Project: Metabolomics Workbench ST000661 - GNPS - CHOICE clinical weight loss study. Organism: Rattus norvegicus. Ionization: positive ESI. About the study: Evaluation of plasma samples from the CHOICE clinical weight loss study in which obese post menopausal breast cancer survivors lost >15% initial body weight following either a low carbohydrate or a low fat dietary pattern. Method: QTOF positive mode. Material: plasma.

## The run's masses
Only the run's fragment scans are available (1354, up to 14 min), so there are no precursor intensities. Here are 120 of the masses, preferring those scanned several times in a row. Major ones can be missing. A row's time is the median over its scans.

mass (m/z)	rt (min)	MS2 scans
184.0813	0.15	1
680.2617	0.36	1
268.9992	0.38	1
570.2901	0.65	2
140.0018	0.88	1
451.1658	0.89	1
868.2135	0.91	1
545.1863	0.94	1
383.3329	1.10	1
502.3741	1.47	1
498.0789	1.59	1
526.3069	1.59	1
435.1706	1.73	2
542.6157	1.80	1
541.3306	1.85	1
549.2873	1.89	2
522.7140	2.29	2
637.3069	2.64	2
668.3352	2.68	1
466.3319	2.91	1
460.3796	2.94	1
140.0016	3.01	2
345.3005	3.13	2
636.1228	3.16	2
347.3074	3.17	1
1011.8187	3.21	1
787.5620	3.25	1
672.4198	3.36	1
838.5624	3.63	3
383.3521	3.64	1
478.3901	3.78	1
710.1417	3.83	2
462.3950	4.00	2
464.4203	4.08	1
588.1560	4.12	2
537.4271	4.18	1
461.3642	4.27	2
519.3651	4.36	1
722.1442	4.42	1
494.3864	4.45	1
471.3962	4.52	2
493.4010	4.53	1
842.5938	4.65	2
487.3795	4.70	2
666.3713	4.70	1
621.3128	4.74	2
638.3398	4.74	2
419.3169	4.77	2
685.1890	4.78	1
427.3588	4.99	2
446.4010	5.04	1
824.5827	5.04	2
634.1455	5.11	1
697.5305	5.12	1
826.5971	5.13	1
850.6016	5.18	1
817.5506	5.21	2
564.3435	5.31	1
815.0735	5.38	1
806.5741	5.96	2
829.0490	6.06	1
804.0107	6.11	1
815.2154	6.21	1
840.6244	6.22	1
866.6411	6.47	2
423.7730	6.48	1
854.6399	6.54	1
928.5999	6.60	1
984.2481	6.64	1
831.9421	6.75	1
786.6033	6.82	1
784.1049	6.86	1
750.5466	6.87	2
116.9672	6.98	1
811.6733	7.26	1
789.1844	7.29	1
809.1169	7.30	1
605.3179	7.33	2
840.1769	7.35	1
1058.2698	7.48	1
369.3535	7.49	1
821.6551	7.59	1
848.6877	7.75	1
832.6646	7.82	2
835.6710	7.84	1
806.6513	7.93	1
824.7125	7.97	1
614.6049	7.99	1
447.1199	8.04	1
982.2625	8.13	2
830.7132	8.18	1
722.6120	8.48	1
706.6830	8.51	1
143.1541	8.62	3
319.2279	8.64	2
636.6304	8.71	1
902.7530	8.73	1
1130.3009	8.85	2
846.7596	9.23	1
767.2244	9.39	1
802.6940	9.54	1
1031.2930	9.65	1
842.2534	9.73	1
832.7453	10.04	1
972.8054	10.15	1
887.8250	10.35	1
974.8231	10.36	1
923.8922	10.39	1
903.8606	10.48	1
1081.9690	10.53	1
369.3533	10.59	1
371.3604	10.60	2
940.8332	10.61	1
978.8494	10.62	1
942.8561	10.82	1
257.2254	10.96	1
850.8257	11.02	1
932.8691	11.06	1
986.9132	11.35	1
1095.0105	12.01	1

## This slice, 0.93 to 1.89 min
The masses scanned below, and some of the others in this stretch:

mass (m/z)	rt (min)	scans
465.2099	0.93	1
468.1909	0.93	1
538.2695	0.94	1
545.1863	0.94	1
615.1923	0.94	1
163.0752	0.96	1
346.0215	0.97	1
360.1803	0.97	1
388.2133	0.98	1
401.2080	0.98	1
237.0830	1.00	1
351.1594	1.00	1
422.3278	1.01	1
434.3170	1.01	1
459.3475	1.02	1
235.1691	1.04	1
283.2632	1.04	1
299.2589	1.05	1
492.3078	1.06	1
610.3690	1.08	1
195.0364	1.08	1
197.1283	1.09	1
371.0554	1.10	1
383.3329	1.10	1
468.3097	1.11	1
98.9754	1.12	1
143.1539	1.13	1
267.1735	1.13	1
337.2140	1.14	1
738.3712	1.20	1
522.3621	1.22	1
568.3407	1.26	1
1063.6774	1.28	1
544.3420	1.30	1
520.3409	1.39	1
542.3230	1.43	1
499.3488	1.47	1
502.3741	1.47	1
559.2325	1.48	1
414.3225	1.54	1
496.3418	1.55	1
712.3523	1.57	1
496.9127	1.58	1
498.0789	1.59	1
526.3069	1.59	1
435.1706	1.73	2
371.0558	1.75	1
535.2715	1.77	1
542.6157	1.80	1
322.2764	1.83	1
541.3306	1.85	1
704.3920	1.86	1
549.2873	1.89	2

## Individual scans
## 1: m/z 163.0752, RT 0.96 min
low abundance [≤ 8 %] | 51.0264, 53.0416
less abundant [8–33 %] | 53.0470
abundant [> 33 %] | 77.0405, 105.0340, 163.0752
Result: C10H11O2+; most likely C10H10O2 as [M+H]+. No structure assigned. This scan alone may not settle the call.
Possible structures for C10H10O2 [M+H]+ (probability):
- 0.17 1-(7-methoxycyclohepta-1,3,4,6-tetraen-1-yl)ethanone, COC1=CC=C=CC=C1C(C)=O
- 0.12 [6-(2-methoxyethenyl)cyclohexa-2,4-dien-1-ylidene]methanone, COC=CC1C=CC=CC1=C=O
- 0.12 Benzoylacetone, CC(=O)CC(=O)c1ccccc1
- 0.04 Allyl benzoate, C=CCOC(=O)c1ccccc1
- 0.55 not listed

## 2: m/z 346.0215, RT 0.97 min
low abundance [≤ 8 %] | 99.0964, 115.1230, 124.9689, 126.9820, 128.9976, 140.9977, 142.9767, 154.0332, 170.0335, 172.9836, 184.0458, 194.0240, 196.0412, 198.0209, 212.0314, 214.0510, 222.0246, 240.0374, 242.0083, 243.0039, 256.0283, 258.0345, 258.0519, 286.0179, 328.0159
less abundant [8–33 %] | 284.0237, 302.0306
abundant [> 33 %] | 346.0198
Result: Likely metal adduct ion.

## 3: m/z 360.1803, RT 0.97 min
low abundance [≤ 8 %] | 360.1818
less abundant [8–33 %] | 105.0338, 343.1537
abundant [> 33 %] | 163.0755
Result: Tentatively Di(propylene glycol) dibenzoate, CC(COCC(C)OC(=O)c1ccccc1)OC(=O)c1ccccc1 or a related isomer (C20H22O5, [M+NH4]+).
Possible structures for C20H22O5 [M+NH4]+ (probability):
- 0.40 Di(propylene glycol) dibenzoate, CC(COCC(C)OC(=O)c1ccccc1)OC(=O)c1ccccc1
- 0.08 3-(3-benzoyloxypropoxy)propyl benzoate, O=C(OCCCOCCCOC(=O)c1ccccc1)c1ccccc1
- 0.04 2-(2-benzoyloxypropoxy)propyl benzoate, CC(COC(=O)c1ccccc1)OCC(C)OC(=O)c1ccccc1
- 0.03 2-(1-benzoyloxypropan-2-yloxy)propyl benzoate, CC(COC(=O)c1ccccc1)OC(C)COC(=O)c1ccccc1
- 0.45 not listed

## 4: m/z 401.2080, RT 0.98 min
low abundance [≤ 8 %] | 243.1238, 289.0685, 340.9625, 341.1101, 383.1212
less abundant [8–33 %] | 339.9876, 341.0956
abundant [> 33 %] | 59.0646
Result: Tentative composition C22H29N2O5+. This ion alone may not settle the call.

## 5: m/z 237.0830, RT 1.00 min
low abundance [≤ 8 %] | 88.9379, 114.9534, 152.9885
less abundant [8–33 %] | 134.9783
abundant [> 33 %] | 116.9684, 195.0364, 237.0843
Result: Likely inorganic or metal-containing ion.

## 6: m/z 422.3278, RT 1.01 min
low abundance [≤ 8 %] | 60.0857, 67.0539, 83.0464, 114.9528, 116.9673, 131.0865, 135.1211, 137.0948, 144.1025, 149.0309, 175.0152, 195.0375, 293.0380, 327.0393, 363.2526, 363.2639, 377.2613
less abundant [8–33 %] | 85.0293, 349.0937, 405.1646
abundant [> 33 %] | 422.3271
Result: Tentative composition C25H44NO4+. This spectrum alone may not be enough to confirm it.

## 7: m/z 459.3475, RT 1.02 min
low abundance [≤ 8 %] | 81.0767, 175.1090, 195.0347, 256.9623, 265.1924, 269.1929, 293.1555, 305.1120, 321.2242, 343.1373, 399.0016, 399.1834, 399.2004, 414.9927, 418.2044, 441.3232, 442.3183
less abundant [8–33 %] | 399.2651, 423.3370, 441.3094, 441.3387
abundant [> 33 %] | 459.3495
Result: Tentative composition C29H47O4+. This scan alone may not settle the call.

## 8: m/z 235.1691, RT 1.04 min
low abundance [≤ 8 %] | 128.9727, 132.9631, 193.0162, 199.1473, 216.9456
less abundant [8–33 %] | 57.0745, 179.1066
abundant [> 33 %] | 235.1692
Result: [M+H]+ of C15H22O2; best candidate, uncertain: 3,5-Ditert-butyl-4-hydroxybenzaldehyde, CC(C)(C)c1cc(C=O)cc(C(C)(C)C)c1O.
Possible structures for C15H22O2 [M+H]+ (probability):
- 0.55 3,5-Ditert-butyl-4-hydroxybenzaldehyde, CC(C)(C)c1cc(C=O)cc(C(C)(C)C)c1O
- 0.45 not listed

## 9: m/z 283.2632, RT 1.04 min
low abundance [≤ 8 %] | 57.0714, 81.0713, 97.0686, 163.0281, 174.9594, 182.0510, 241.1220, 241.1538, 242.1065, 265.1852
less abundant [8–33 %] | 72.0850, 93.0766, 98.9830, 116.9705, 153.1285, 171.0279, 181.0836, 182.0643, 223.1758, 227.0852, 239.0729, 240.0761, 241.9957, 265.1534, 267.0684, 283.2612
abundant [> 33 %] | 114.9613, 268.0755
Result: Tentative composition C18H35O2+. This scan alone may not settle the call.

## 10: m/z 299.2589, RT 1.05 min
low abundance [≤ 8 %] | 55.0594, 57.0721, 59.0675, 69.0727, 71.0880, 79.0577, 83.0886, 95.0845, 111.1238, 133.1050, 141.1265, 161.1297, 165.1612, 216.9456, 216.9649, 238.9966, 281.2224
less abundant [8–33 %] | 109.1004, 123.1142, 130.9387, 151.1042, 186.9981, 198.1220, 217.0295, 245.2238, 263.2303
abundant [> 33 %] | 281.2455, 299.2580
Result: C18H35O3+; most likely C18H34O3 as [M+H]+. No structure assigned.

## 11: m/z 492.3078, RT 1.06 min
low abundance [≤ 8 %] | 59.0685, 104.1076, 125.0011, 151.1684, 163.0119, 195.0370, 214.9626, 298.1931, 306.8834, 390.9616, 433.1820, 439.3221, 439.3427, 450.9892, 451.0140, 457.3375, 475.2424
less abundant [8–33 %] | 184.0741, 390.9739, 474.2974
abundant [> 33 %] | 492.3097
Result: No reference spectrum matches. No formula scored well. Neutral losses: H2O to 474.2974. Fragments with one fitting formula: 104.1076 C5H14NO+.

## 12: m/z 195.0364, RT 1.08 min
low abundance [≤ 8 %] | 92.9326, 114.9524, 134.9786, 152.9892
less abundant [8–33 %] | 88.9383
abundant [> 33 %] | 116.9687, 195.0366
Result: Likely inorganic or metal-containing ion.

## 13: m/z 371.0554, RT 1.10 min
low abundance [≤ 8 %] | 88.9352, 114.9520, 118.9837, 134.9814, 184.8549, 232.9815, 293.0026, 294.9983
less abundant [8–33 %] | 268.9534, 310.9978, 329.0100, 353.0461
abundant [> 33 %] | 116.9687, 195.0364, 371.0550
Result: Likely metal adduct ion.

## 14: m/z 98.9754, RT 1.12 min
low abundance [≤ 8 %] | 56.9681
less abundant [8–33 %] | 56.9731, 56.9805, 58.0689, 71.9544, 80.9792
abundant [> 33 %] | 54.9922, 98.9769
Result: Likely inorganic or metal-containing ion.

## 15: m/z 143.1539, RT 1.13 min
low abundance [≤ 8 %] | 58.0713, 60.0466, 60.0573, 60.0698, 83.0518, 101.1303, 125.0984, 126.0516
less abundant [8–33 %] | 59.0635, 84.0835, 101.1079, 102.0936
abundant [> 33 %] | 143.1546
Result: Tentative composition C8H19N2+. This spectrum alone may not be enough to confirm it.

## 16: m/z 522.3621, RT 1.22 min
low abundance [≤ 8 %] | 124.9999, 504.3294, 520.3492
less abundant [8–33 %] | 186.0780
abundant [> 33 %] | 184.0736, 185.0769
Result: The ion is C26H53NO7P+. Likely class: Glycerophospholipids.

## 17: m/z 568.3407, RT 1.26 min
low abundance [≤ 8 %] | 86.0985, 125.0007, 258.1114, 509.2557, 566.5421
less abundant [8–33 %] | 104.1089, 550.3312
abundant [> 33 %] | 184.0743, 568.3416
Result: Neutral losses: H2O (water) to 550.3312. Characteristic ions: 184.0743 phosphocholine head group. Lipid LPC 22:6 (C30H50NO7P, [M+H]+), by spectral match. Belongs to lysophosphatidylcholine.

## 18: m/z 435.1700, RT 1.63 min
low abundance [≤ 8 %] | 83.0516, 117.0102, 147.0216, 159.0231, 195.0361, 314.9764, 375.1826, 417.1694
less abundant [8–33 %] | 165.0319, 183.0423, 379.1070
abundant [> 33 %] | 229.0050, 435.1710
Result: C19H33O7P2+; most likely C19H32O7P2 as [M+H]+. No structure assigned. Likely class: Benzene and substituted derivatives.
Possible structures for C19H32O7P2 [M+H]+ (probability):
- 0.20 CC(C)(C)c1ccc(OP2OCC(CO)(COP(O)O)CO2)c(C(C)(C)C)c1 (in silico)
- 0.80 not listed

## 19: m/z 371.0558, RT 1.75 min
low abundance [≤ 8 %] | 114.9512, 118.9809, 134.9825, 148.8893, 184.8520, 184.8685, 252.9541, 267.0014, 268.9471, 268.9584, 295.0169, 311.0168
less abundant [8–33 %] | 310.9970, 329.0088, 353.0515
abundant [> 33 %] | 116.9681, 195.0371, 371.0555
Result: Likely metal adduct ion.

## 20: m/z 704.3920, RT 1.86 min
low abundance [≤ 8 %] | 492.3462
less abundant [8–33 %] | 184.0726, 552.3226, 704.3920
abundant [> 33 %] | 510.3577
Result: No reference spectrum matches. Tentative formulas, best first: C31H64NO12P2+, score 0.27.

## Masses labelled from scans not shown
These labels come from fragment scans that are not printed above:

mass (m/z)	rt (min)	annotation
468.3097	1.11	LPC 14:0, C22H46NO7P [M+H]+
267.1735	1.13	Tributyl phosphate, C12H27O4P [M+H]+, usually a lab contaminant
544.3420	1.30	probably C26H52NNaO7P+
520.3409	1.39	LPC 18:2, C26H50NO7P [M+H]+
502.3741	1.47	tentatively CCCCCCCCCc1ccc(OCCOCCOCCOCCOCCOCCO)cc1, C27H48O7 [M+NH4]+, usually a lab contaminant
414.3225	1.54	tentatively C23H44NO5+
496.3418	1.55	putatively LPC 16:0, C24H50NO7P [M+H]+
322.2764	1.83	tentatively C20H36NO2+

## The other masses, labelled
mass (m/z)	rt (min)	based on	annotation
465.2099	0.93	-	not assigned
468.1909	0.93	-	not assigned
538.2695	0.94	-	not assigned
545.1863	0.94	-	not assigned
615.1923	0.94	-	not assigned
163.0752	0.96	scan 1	probably C10H10O2 [M+H]+
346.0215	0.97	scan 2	probably a metal adduct ion
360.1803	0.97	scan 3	tentatively Di(propylene glycol) dibenzoate or an isomer, C20H22O5 [M+NH4]+, usually a lab contaminant
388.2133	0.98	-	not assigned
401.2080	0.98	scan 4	tentatively C22H29N2O5+
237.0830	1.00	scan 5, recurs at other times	probably an inorganic or metal-containing ion (perhaps background, or a peak's tail)
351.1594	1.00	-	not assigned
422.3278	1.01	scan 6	tentatively C25H44NO4+
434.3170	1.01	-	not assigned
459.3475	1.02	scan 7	tentatively C29H47O4+
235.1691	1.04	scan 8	tentatively 3,5-Ditert-butyl-4-hydroxybenzaldehyde, C15H22O2 [M+H]+, usually a lab contaminant
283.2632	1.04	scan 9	tentatively C18H35O2+
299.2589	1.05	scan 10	probably C18H34O3 [M+H]+
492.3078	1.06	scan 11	not assigned
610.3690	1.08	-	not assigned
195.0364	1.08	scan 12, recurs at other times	probably an inorganic or metal-containing ion (perhaps background, or a peak's tail)
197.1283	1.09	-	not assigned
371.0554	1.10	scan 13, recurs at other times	probably a metal adduct ion (perhaps background, or a peak's tail)
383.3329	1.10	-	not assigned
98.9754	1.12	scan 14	probably an inorganic or metal-containing ion
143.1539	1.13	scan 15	tentatively C8H19N2+
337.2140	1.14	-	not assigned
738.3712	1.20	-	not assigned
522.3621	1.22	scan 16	C26H53NO7P+
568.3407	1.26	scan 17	putatively LPC 22:6, C30H50NO7P [M+H]+
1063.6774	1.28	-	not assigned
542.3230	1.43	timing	probably [M+Na]+ of the molecule that gives 520.3409 (LPC 18:2)
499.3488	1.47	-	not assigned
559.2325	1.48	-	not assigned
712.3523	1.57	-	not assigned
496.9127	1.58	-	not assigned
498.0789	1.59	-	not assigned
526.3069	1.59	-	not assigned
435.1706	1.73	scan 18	probably C19H32O7P2 [M+H]+
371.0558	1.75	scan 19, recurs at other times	probably a metal adduct ion (perhaps background, or a peak's tail)
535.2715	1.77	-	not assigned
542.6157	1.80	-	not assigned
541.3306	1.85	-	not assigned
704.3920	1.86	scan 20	not assigned
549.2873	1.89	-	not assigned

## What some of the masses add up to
- At 1.39 min, 2 masses probably come from one molecule, LPC 18:2 (C26H50NO7P): 520.3409 [M+H]+ and 542.3230 [M+Na]+.